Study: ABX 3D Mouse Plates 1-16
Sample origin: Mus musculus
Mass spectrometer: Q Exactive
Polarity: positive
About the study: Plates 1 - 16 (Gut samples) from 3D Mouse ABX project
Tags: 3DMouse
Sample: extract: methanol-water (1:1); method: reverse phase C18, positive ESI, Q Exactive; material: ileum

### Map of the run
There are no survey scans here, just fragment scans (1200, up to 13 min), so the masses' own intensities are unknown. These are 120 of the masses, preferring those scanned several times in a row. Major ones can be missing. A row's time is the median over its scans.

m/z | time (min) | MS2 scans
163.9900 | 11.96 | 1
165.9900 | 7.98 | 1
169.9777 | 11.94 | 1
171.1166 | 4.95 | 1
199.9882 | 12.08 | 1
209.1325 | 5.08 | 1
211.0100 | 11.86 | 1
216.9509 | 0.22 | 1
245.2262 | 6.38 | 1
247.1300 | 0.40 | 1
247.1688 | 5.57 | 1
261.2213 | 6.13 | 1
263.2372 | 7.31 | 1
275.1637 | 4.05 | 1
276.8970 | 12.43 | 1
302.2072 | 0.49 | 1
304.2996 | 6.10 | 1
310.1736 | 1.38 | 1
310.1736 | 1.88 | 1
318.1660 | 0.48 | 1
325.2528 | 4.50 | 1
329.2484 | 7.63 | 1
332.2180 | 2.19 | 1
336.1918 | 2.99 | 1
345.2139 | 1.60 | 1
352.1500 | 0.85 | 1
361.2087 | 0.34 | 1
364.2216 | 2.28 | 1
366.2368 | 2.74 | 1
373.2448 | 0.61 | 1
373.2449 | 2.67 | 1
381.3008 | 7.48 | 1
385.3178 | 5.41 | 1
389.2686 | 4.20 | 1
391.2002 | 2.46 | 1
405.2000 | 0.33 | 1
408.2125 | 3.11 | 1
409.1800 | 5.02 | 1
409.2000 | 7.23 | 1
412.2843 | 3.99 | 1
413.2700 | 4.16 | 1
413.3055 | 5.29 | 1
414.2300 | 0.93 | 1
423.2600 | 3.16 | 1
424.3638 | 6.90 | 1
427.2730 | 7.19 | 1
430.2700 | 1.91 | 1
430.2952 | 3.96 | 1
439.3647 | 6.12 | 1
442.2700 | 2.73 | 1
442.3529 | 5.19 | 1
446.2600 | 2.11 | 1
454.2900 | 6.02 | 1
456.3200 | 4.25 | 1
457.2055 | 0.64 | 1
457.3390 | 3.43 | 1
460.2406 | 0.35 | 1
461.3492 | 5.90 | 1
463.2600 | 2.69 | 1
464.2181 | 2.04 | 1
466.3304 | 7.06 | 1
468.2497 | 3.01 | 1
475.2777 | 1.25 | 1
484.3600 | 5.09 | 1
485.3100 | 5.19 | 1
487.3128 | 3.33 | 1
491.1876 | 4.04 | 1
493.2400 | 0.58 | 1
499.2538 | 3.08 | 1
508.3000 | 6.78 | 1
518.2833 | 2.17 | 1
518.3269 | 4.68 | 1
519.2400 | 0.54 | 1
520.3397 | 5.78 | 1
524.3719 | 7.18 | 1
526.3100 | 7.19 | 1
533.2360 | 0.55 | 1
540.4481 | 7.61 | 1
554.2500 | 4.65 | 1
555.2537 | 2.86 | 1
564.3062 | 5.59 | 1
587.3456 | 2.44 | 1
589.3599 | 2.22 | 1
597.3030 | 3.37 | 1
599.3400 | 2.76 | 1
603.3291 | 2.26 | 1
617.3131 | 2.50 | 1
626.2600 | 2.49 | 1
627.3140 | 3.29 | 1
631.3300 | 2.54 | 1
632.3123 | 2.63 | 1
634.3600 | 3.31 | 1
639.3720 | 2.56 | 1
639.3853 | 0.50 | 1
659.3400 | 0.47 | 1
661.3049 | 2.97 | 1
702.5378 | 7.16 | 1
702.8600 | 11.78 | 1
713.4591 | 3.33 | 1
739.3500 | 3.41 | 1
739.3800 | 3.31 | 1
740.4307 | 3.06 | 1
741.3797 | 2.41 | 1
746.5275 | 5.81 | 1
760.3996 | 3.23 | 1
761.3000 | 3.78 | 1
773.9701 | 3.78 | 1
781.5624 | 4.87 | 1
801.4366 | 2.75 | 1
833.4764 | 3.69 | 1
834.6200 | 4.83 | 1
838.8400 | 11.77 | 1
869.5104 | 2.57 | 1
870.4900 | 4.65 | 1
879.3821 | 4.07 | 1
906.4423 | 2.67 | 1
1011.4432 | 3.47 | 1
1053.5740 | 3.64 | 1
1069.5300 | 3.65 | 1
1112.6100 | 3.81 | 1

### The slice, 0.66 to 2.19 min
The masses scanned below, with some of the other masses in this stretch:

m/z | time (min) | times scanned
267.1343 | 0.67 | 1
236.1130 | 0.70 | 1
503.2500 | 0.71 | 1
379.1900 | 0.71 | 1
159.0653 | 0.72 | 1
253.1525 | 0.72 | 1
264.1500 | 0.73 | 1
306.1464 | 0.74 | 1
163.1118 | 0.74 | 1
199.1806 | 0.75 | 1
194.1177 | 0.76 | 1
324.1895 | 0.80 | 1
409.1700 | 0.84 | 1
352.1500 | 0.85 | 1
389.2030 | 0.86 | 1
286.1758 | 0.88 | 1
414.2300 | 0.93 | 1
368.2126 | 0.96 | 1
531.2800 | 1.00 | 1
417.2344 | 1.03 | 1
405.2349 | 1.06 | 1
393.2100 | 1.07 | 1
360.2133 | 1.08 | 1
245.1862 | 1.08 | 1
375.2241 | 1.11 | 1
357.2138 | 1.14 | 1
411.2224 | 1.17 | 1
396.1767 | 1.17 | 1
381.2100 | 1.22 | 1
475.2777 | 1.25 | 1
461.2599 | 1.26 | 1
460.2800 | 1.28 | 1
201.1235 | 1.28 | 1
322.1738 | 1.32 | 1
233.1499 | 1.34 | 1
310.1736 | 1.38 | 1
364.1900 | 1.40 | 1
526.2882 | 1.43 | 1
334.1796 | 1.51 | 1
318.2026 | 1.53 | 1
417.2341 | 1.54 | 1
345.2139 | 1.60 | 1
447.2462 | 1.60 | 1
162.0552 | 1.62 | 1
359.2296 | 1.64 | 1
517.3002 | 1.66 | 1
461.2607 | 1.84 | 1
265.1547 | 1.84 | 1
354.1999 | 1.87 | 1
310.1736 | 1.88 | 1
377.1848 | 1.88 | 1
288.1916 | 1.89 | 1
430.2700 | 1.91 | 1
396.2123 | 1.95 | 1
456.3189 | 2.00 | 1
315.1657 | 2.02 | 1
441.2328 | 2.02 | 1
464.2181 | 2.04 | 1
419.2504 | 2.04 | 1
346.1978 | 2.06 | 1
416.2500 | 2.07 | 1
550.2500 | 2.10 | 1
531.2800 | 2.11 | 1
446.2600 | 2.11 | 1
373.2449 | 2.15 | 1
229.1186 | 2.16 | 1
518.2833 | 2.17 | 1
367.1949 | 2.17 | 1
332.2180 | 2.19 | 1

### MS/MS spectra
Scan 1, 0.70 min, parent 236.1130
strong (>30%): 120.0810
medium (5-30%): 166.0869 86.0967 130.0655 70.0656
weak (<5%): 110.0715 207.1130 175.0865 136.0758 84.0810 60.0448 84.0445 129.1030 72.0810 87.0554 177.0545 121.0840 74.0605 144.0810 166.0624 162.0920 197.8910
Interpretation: Ion formula C9H18NO6+; adduct and structure open. A better scan would help confirm this. (p = 0.98)

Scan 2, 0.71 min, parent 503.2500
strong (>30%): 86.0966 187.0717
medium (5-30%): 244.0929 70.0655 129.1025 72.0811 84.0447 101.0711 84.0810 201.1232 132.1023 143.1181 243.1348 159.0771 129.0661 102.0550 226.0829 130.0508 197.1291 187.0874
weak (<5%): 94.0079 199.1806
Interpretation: Small ions: 143.1181 C7H15N2O+, 132.1023 C6H14NO2+, 130.0508 C5H8NO3+, 129.1025 C6H13N2O+, 129.0661 C5H9N2O2+, 102.0550 C4H8NO2+, 101.0711 C4H9N2O+, 86.0966 C5H12N+, 84.0810 C5H10N+, 84.0447 C4H6NO+, 72.0811 C4H10N+, 70.0655 C4H8N+. Candidate ion formulas, none certain: C25H35N4O7+ 0.10.

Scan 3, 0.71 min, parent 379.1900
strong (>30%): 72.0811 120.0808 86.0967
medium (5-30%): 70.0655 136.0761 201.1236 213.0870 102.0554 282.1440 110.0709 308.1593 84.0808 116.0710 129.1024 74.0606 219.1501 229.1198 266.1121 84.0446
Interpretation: Small ions: 136.0761 C8H10NO+, 129.1024 C6H13N2O+, 120.0808 C8H10N+, 116.0710 C5H10NO2+, 110.0709 C5H8N3+, 102.0554 C4H8NO2+, 86.0967 C5H12N+, 84.0808 C5H10N+, 84.0446 C4H6NO+, 74.0606 C3H8NO+, 72.0811 C4H10N+, 70.0655 C4H8N+.

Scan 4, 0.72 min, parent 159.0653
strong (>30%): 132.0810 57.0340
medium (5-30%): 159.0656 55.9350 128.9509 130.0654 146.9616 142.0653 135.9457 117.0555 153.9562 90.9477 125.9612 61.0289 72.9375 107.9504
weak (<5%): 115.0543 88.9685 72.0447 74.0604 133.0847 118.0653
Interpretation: Best ion formula, uncertain: C7H11O4+. A better scan would help confirm this.

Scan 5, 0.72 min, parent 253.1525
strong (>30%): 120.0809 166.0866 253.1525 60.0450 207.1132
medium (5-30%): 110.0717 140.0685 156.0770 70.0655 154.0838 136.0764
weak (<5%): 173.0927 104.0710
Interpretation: C11H22N2NaO3+; most likely C11H22N2O3 as [M+Na]+. No structure assigned. (p = 0.82). Likely class: Carboxylic acids and derivatives.
Peaks: 253.1525: C11H22N2NaO3+ precursor; 173.0927: C7H13N2O3+ (C4H9Na lost); 166.0866: C9H12NO2+; 154.0838: C6H13NNaO2+ (C5H9NO lost); 140.0685: C5H11NNaO2+ (C6H11NO lost); 136.0764: C8H10NO+; 120.0809: C8H10N+; 104.0710: C4H10NO2+ (C7H12NNaO lost); 70.0655: C4H8N+ (C7H14NNaO3 lost); 60.0450: C2H6NO+ (C9H16NNaO2 lost)

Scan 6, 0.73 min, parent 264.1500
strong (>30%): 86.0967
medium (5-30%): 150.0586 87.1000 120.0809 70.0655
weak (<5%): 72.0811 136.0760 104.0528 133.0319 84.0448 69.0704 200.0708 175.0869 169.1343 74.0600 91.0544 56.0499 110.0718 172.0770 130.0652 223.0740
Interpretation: Best ion formula, uncertain: C17H18N3+. The call may need more than this one scan. (p = 0.60).
Peaks: 120.0809: C8H10N+ (C9H8N2 lost); 86.0967: C5H12N+ (C12H6N2 lost); 72.0811: C4H10N+ (C13H8N2 lost); 70.0655: C4H8N+ (C13H10N2 lost)

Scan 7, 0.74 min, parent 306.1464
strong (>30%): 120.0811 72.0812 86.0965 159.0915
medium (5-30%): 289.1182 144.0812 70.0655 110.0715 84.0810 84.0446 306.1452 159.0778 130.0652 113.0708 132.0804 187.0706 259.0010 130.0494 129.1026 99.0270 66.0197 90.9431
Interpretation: Best ion formula, uncertain: C15H20N3O4+. (p = 0.64).
Peaks: 306.1452: C15H20N3O4+ precursor; 289.1182: C15H17N2O4+ (NH3 lost); 159.0915: C10H11N2+ (C5H9NO4 lost); 144.0812: C10H10N+ (C5H10N2O4 lost); 132.0804: C9H10N+ (C6H10N2O4 lost); 130.0652: C9H8N+ (C6H12N2O4 lost); 130.0494: C5H8NO3+ (C10H12N2O lost); 129.1026: C6H13N2O+ (C9H7NO3 lost); 120.0811: C8H10N+ (C7H10N2O4 lost); 113.0708: C5H9N2O+ (C10H11NO3 lost); 110.0715: C5H8N3+ (C10H12O4 lost); 86.0965: C5H12N+; 84.0810: C5H10N+; 84.0446: C4H6NO+; 72.0812: C4H10N+; 70.0655: C4H8N+

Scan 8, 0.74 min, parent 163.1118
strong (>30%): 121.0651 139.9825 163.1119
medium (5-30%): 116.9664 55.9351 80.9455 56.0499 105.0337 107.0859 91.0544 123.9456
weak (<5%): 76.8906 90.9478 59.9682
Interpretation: C11H15O+; most likely C11H14O as [M+H]+. No structure assigned. (p = 0.90).
Possible structures for C11H14O [M+H]+ (probability): 4'-Isopropylacetophenone, CC(=O)c1ccc(C(C)C)cc1, p=0.44; something else, p=0.56
Peaks: 163.1119: C11H15O+ precursor; 121.0651: C8H9O+ (C3H6 lost); 107.0859: C8H11+ (C3H4O lost); 105.0337: C7H5O+ (C4H10 lost); 91.0544: C7H7+ (C4H8O lost)

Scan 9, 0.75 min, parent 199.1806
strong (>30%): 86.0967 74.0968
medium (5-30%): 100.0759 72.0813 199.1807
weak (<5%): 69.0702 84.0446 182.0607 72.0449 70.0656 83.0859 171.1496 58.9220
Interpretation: Ion formula C11H23N2O+; adduct and structure open. A better scan would help confirm this. (p = 0.92).
Peaks: 199.1807: C11H23N2O+ precursor; 100.0759: C5H10NO+ (C6H13N lost); 86.0967: C5H12N+ (C6H11NO lost); 74.0968: C4H12N+ (C7H11NO lost); 72.0813: C4H10N+ (C7H13NO lost)

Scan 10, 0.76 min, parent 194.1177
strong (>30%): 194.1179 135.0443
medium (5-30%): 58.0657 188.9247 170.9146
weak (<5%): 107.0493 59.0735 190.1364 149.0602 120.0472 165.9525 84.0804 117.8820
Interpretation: [M]+ of C11H16NO2; best candidate, uncertain: (4-carboxyphenyl)methyl-trimethylazanium, C[N+](C)(C)Cc1ccc(C(=O)O)cc1. (p = 0.57).
Possible structures for C11H16NO2 [M]+ (probability): (4-carboxyphenyl)methyl-trimethylazanium, C[N+](C)(C)Cc1ccc(C(=O)O)cc1, p=0.57; (3-carboxyphenyl)methyl-trimethylazanium, C[N+](C)(C)Cc1cccc(C(=O)O)c1, p=0.06; something else, p=0.37
Peaks: 194.1179: C11H16NO2+ precursor; 135.0443: C8H7O2+ (C3H9N lost); 107.0493: C7H7O+ (C4H9NO lost); 58.0657: C3H8N+ (C8H8O2 lost)

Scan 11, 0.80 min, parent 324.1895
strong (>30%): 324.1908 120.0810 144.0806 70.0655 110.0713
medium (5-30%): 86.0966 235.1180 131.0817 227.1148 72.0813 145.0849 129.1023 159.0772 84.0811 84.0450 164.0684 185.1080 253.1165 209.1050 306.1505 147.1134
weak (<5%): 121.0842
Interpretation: Small ions: 147.1134 C6H15N2O2+, 131.0817 C5H11N2O2+, 120.0810 C8H10N+, 110.0713 C5H8N3+, 86.0966 C5H12N+, 84.0811 C5H10N+, 84.0450 C4H6NO+, 72.0813 C4H10N+, 70.0655 C4H8N+.

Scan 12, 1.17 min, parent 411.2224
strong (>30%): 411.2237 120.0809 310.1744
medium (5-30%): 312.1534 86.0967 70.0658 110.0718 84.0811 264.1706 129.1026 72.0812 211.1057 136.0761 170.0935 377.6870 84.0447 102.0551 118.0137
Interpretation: C17H32N4NaO6+; most likely C17H32N4O6 as [M+Na]+. No structure assigned. (p = 0.95).
Peaks: 411.2237: C17H32N4NaO6+ precursor; 312.1534: C12H23N3NaO5+ (C5H9NO lost); 310.1744: C13H25N3NaO4+ (C4H7NO2 lost); 264.1706: C14H22N3O2+; 211.1057: C8H16N2NaO3+; 136.0761: C8H10NO+; 129.1026: C6H13N2O+; 120.0809: C8H10N+; 118.0137: C3H4NO4+; 110.0718: C5H8N3+; 102.0551: C4H8NO2+; 86.0967: C5H12N+; 84.0811: C5H10N+; 84.0447: C4H6NO+; 72.0812: C4H10N+; 70.0658: C4H8N+

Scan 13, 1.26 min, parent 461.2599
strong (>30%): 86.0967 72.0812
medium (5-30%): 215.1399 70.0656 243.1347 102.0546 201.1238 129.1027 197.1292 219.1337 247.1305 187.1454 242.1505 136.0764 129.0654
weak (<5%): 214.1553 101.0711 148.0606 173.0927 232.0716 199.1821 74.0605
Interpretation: C20H37N4O8+; most likely C20H36N4O8 as [M+H]+. No structure assigned. (p = 0.90).
Peaks: 247.1305: C10H19N2O5+; 243.1347: C11H19N2O4+; 242.1505: C11H20N3O3+; 232.0716: C11H10N3O3+; 219.1337: C9H19N2O4+; 215.1399: C10H19N2O3+; 214.1553: C10H20N3O2+; 201.1238: C9H17N2O3+; 197.1292: C10H17N2O2+; 187.1454: C9H19N2O2+; 173.0927: C7H13N2O3+; 148.0606: C5H10NO4+; 136.0764: C8H10NO+; 129.1027: C6H13N2O+; 129.0654: C5H9N2O2+; 102.0546: C4H8NO2+; 101.0711: C4H9N2O+; 86.0967: C5H12N+; 72.0812: C4H10N+; 70.0656: C4H8N+

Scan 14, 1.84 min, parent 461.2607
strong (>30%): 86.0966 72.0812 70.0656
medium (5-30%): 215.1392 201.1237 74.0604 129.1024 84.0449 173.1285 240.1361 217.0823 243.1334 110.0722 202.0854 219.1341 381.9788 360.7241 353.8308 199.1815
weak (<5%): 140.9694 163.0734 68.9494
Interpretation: C20H37N4O8+; most likely C20H36N4O8 as [M+H]+. No structure assigned. (p = 0.96).
Peaks: 243.1334: C11H19N2O4+; 219.1341: C9H19N2O4+; 217.0823: C8H13N2O5+; 215.1392: C10H19N2O3+; 201.1237: C9H17N2O3+; 199.1815: C11H23N2O+; 173.1285: C8H17N2O2+; 129.1024: C6H13N2O+; 110.0722: C5H8N3+; 86.0966: C5H12N+; 84.0449: C4H6NO+; 74.0604: C3H8NO+; 72.0812: C4H10N+; 70.0656: C4H8N+

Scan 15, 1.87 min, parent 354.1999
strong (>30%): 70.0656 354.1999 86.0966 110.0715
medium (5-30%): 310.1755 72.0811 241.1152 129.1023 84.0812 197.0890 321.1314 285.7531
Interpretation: C15H29N3NaO5+; most likely C15H29N3O5 as [M+Na]+. No structure assigned. Another ion of the same compound would help confirm this. (p = 0.91).
Peaks: 354.1999: C15H29N3NaO5+ precursor; 241.1152: C9H18N2NaO4+ (C6H11NO lost); 197.0890: C7H14N2NaO3+ (C8H15NO2 lost); 129.1023: C6H13N2O+; 110.0715: C5H8N3+; 86.0966: C5H12N+; 84.0812: C5H10N+; 72.0811: C4H10N+; 70.0656: C4H8N+

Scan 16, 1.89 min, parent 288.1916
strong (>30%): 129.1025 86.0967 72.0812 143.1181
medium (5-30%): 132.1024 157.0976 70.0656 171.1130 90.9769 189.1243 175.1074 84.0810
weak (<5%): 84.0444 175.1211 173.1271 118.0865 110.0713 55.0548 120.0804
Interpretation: C13H26N3O4+; most likely C13H25N3O4 as [M+H]+. No structure assigned. (p = 1.00).
Possible structures for C13H25N3O4 [M+H]+ (probability): Gly-Ile-Val, CCC(C)C(NC(=O)CN)C(=O)NC(C(=O)O)C(C)C, p=0.07; Gly-Val-Ile, CCC(C)C(NC(=O)C(NC(=O)CN)C(C)C)C(=O)O, p=0.06; something else, p=0.87
Peaks: 189.1243: C8H17N2O3+ (C5H9NO lost); 175.1074: C7H15N2O3+ (C6H11NO lost); 171.1130: C8H15N2O2+ (C5H11NO2 lost); 157.0976: C7H13N2O2+ (C6H13NO2 lost); 143.1181: C7H15N2O+ (C6H11NO3 lost); 132.1024: C6H14NO2+ (C7H12N2O2 lost); 129.1025: C6H13N2O+ (C7H13NO3 lost); 86.0967: C5H12N+; 84.0810: C5H10N+; 84.0444: C4H6NO+; 72.0812: C4H10N+; 70.0656: C4H8N+

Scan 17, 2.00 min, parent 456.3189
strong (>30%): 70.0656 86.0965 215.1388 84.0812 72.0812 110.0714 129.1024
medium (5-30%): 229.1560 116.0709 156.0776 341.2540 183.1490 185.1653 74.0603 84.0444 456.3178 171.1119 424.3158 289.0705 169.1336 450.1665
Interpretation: C22H42N5O5+; most likely C22H41N5O5 as [M+H]+. No structure assigned. A better scan would help confirm this. (p = 0.88).
Peaks: 456.3178: C22H42N5O5+ precursor; 341.2540: C17H33N4O3+ (C5H9NO2 lost); 229.1560: C11H21N2O3+; 215.1388: C10H19N2O3+; 185.1653: C10H21N2O+; 183.1490: C10H19N2O+; 169.1336: C9H17N2O+; 156.0776: C6H10N3O2+; 129.1024: C6H13N2O+; 116.0709: C5H10NO2+; 110.0714: C5H8N3+; 86.0965: C5H12N+; 84.0812: C5H10N+; 84.0444: C4H6NO+; 74.0603: C3H8NO+; 72.0812: C4H10N+; 70.0656: C4H8N+

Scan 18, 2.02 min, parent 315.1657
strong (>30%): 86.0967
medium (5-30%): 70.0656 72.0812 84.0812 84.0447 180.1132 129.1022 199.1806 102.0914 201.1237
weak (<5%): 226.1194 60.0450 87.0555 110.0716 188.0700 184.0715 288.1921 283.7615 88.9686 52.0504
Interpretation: Ion formula C13H23N4O5+; adduct and structure open. (p = 0.91).
Peaks: 226.1194: C10H16N3O3+ (C3H7NO2 lost); 201.1237: C9H17N2O3+ (C4H6N2O2 lost); 199.1806: C11H23N2O+ (C2N2O4 lost); 180.1132: C9H14N3O+ (C4H9NO4 lost); 129.1022: C6H13N2O+ (C7H10N2O4 lost); 102.0914: C5H12NO+; 86.0967: C5H12N+; 84.0812: C5H10N+; 84.0447: C4H6NO+; 72.0812: C4H10N+; 70.0656: C4H8N+; 60.0450: C2H6NO+

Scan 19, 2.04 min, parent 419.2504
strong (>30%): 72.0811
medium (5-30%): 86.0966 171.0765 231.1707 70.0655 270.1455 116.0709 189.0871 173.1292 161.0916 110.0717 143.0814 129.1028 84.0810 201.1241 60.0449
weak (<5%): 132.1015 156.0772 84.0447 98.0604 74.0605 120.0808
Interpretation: C18H35N4O7+; most likely C18H34N4O7 as [M+H]+. No structure assigned. (p = 0.97). Likely class: Carboxylic acids and derivatives.
Possible structures for C18H34N4O7 [M+H]+ (probability): CC(C)CC(NC(=O)C(NC(=O)C(NC(=O)C(N)CO)C(C)O)C(C)C)C(=O)O, p=0.22; CCC(C)C(NC(=O)C(NC(=O)C(NC(=O)C(N)CO)C(C)O)C(C)C)C(=O)O (in silico), p=0.03; something else, p=0.75
Peaks: 270.1455: C12H20N3O4+ (C6H15NO3 lost); 231.1707: C11H23N2O3+ (C7H12N2O4 lost); 201.1241: C9H17N2O3+; 189.0871: C7H13N2O4+; 173.1292: C8H17N2O2+; 171.0765: C7H11N2O3+; 161.0916: C6H13N2O3+; 156.0772: C6H10N3O2+; 143.0814: C6H11N2O2+; 132.1015: C6H14NO2+; 129.1028: C6H13N2O+; 116.0709: C5H10NO2+; 110.0717: C5H8N3+; 98.0604: C5H8NO+; 86.0966: C5H12N+; 84.0810: C5H10N+; 84.0447: C4H6NO+; 74.0605: C3H8NO+; 72.0811: C4H10N+; 70.0655: C4H8N+; 60.0449: C2H6NO+

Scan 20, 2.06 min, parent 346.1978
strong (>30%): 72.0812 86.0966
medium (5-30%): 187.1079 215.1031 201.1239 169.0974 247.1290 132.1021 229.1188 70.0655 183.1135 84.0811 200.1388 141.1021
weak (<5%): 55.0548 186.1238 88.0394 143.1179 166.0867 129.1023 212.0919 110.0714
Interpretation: C15H28N3O6+; most likely C15H27N3O6 as [M+H]+. No structure assigned. (p = 0.99).
Possible structures for C15H27N3O6 [M+H]+ (probability): Val-Asp-Ile, CCC(C)C(NC(=O)C(CC(=O)O)NC(=O)C(N)C(C)C)C(=O)O, p=0.09; Val-Asp-Leu, CC(C)CC(NC(=O)C(CC(=O)O)NC(=O)C(N)C(C)C)C(=O)O, p=0.07; something else, p=0.84
Peaks: 247.1290: C10H19N2O5+ (C5H9NO lost); 229.1188: C10H17N2O4+ (C5H11NO2 lost); 215.1031: C9H15N2O4+ (C6H13NO2 lost); 201.1239: C9H17N2O3+ (C6H11NO3 lost); 200.1388: C9H18N3O2+ (C6H10O4 lost); 187.1079: C8H15N2O3+ (C7H13NO3 lost); 186.1238: C8H16N3O2+ (C7H12O4 lost); 183.1135: C9H15N2O2+ (C6H13NO4 lost); 169.0974: C8H13N2O2+ (C7H15NO4 lost); 143.1179: C7H15N2O+; 141.1021: C7H13N2O+; 132.1021: C6H14NO2+; 88.0394: C3H6NO2+; 86.0966: C5H12N+; 84.0811: C5H10N+; 72.0812: C4H10N+; 70.0655: C4H8N+; 55.0548: C4H7+

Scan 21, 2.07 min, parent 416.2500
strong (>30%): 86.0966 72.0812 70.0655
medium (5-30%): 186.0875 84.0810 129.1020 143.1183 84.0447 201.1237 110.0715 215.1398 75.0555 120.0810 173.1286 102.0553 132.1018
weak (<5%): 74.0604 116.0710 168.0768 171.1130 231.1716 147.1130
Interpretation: C18H34N5O6+; most likely C18H33N5O6 as [M+H]+. No structure assigned. (p = 0.97).
Peaks: 215.1398: C10H19N2O3+; 201.1237: C9H17N2O3+; 186.0875: C7H12N3O3+; 173.1286: C8H17N2O2+; 171.1130: C8H15N2O2+; 168.0768: C7H10N3O2+; 143.1183: C7H15N2O+; 132.1018: C6H14NO2+; 129.1020: C6H13N2O+; 120.0810: C8H10N+; 116.0710: C5H10NO2+; 110.0715: C5H8N3+; 102.0553: C4H8NO2+; 86.0966: C5H12N+; 84.0810: C5H10N+; 84.0447: C4H6NO+; 75.0555: C2H7N2O+; 74.0604: C3H8NO+; 72.0812: C4H10N+; 70.0655: C4H8N+

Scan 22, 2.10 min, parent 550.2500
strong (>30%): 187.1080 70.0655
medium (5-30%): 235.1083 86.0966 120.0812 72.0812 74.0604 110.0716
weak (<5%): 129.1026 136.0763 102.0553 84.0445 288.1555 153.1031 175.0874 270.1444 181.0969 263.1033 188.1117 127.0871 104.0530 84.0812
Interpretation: Ion formula C25H36N5O9+; adduct and structure open. (p = 0.93). Likely class: Polypeptides.
Peaks: 235.1083: C12H15N2O3+; 187.1080: C8H15N2O3+; 129.1026: C6H13N2O+; 120.0812: C8H10N+; 110.0716: C5H8N3+; 86.0966: C5H12N+; 74.0604: C3H8NO+; 72.0812: C4H10N+; 70.0655: C4H8N+

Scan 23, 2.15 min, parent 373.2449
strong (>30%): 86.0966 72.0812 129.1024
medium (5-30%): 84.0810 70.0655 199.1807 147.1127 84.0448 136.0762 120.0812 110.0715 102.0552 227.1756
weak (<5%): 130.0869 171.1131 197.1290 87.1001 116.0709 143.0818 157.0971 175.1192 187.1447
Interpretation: C17H33N4O5+; most likely C17H32N4O5 as [M+H]+. No structure assigned. (p = 0.93).
Peaks: 227.1756: C12H23N2O2+ (C5H10N2O3 lost); 199.1807: C11H23N2O+ (C6H10N2O4 lost); 171.1131: C8H15N2O2+; 147.1127: C6H15N2O2+; 136.0762: C8H10NO+; 130.0869: C6H12NO2+; 129.1024: C6H13N2O+; 120.0812: C8H10N+; 110.0715: C5H8N3+; 102.0552: C4H8NO2+; 86.0966: C5H12N+; 84.0810: C5H10N+; 84.0448: C4H6NO+; 72.0812: C4H10N+; 70.0655: C4H8N+

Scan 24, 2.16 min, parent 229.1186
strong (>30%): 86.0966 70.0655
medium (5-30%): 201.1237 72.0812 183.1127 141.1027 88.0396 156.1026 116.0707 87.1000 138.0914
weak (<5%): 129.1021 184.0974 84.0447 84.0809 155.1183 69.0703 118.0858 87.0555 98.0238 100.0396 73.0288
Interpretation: Ion formula C10H17N2O4+; adduct and structure open. (p = 1.00). Likely class: Carboxylic acids and derivatives.
Possible structures (probability): CC(C)CC1NC(=O)C(CC(=O)O)NC1=O as [M+H]+, p=0.07; Asp-Ile, CCC(C)C(NC(=O)C(N)CC(=O)O)C(=O)O as [M+H-H2O]+, p=0.05; aspartylleucine, CC(C)CC(NC(=O)C(N)CC(=O)O)C(=O)O as [M+H-H2O]+, p=0.04; something else, p=0.84
Peaks: 201.1237: C9H17N2O3+ (CO lost); 183.1127: C9H15N2O2+ (CH2O2 lost); 156.1026: C8H14NO2+ (C2H3NO2 lost); 141.1027: C7H13N2O+ (C3H4O3 lost); 138.0914: C8H12NO+ (C2H5NO3 lost); 116.0707: C5H10NO2+ (C5H7NO2 lost); 88.0396: C3H6NO2+ (C7H11NO2 lost); 86.0966: C5H12N+ (C5H5NO4 lost); 72.0812: C4H10N+ (C6H7NO4 lost); 70.0655: C4H8N+ (C6H9NO4 lost)

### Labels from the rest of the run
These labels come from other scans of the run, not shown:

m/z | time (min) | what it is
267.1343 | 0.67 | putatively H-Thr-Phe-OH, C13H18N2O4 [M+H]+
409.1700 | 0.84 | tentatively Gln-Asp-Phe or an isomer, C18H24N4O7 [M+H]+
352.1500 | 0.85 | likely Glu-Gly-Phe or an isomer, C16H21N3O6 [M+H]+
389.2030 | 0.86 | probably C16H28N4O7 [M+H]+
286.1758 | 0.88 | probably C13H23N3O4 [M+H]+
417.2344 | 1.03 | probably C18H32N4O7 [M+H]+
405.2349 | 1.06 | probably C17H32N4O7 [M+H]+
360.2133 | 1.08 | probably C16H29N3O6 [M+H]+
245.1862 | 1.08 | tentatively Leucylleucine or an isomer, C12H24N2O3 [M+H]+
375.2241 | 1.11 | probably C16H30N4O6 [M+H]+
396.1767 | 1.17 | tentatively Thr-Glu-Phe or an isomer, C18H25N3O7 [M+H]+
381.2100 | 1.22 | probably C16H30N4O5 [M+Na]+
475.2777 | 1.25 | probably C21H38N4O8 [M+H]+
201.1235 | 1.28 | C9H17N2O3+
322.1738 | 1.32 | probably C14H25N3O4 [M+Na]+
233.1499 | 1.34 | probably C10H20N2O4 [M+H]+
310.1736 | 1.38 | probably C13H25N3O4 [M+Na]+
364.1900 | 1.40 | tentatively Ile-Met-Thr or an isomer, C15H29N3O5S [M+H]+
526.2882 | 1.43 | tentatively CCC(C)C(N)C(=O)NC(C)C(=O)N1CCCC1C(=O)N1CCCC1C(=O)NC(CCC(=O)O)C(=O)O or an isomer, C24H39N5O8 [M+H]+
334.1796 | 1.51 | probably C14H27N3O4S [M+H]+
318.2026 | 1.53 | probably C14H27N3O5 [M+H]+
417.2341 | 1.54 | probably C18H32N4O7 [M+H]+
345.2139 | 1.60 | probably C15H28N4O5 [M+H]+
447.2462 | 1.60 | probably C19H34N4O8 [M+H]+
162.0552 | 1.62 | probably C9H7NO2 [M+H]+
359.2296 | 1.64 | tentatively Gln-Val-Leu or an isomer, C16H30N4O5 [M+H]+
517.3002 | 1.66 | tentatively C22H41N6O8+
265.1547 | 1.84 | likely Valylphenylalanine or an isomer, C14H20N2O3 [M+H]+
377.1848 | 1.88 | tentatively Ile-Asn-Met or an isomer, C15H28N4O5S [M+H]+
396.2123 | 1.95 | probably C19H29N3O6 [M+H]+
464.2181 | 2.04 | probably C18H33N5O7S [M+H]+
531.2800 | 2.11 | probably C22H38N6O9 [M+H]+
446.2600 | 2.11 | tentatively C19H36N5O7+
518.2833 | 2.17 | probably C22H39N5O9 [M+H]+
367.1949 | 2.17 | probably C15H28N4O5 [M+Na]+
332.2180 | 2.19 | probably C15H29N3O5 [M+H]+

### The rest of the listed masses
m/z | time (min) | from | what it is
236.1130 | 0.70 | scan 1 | probably C9H18NO6+
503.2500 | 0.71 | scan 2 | not assigned
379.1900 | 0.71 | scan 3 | not assigned
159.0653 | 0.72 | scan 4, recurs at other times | tentatively C7H11O4+ (perhaps background, or a peak's tail)
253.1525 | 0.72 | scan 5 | probably C11H22N2O3 [M+Na]+
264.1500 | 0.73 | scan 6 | tentatively C17H18N3+
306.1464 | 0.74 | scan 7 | tentatively C15H20N3O4+
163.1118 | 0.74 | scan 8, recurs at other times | probably C11H14O [M+H]+ (perhaps background, or a peak's tail)
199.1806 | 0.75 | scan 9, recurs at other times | probably C11H23N2O+ (perhaps background, or a peak's tail)
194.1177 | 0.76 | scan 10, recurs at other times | tentatively (4-carboxyphenyl)methyl-trimethylazanium, C11H16NO2 [M]+, usually a lab contaminant (perhaps background, or a peak's tail)
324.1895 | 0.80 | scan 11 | not assigned
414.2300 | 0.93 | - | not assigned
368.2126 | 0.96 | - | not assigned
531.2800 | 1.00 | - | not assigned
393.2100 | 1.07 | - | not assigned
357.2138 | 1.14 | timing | probably [M+H-H2O]+ of the molecule that gives 375.2241 (C16H30N4O6)
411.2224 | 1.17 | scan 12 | probably C17H32N4O6 [M+Na]+
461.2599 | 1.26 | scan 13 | probably C20H36N4O8 [M+H]+
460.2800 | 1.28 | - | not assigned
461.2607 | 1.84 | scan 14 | probably C20H36N4O8 [M+H]+
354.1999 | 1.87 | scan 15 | probably C15H29N3O5 [M+Na]+
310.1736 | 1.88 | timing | probably [M+Na]+ of the molecule that gives 288.1916 (C13H25N3O4)
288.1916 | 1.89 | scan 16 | probably C13H25N3O4 [M+H]+
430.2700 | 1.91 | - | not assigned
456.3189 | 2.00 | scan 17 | probably C22H41N5O5 [M+H]+
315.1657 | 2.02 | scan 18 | C13H23N4O5+
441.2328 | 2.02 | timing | probably [M+Na]+ of the molecule that gives 419.2504 (C18H34N4O7)
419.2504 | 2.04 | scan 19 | probably C18H34N4O7 [M+H]+
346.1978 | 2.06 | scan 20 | probably C15H27N3O6 [M+H]+
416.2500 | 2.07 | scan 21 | probably C18H33N5O6 [M+H]+
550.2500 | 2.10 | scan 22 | C25H36N5O9+
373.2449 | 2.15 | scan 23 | probably C17H32N4O5 [M+H]+
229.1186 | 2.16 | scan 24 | C10H17N2O4+

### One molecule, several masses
- At 1.11 min, 2 masses probably come from one molecule, C16H30N4O6: 375.2241 [M+H]+ and 357.2138 [M+H-H2O]+.
- At 1.89 min, 2 masses probably come from one molecule, C13H25N3O4: 288.1916 [M+H]+ and 310.1736 [M+Na]+.
- At 2.04 min, 2 masses probably come from one molecule, C18H34N4O7: 419.2504 [M+H]+ and 441.2328 [M+Na]+.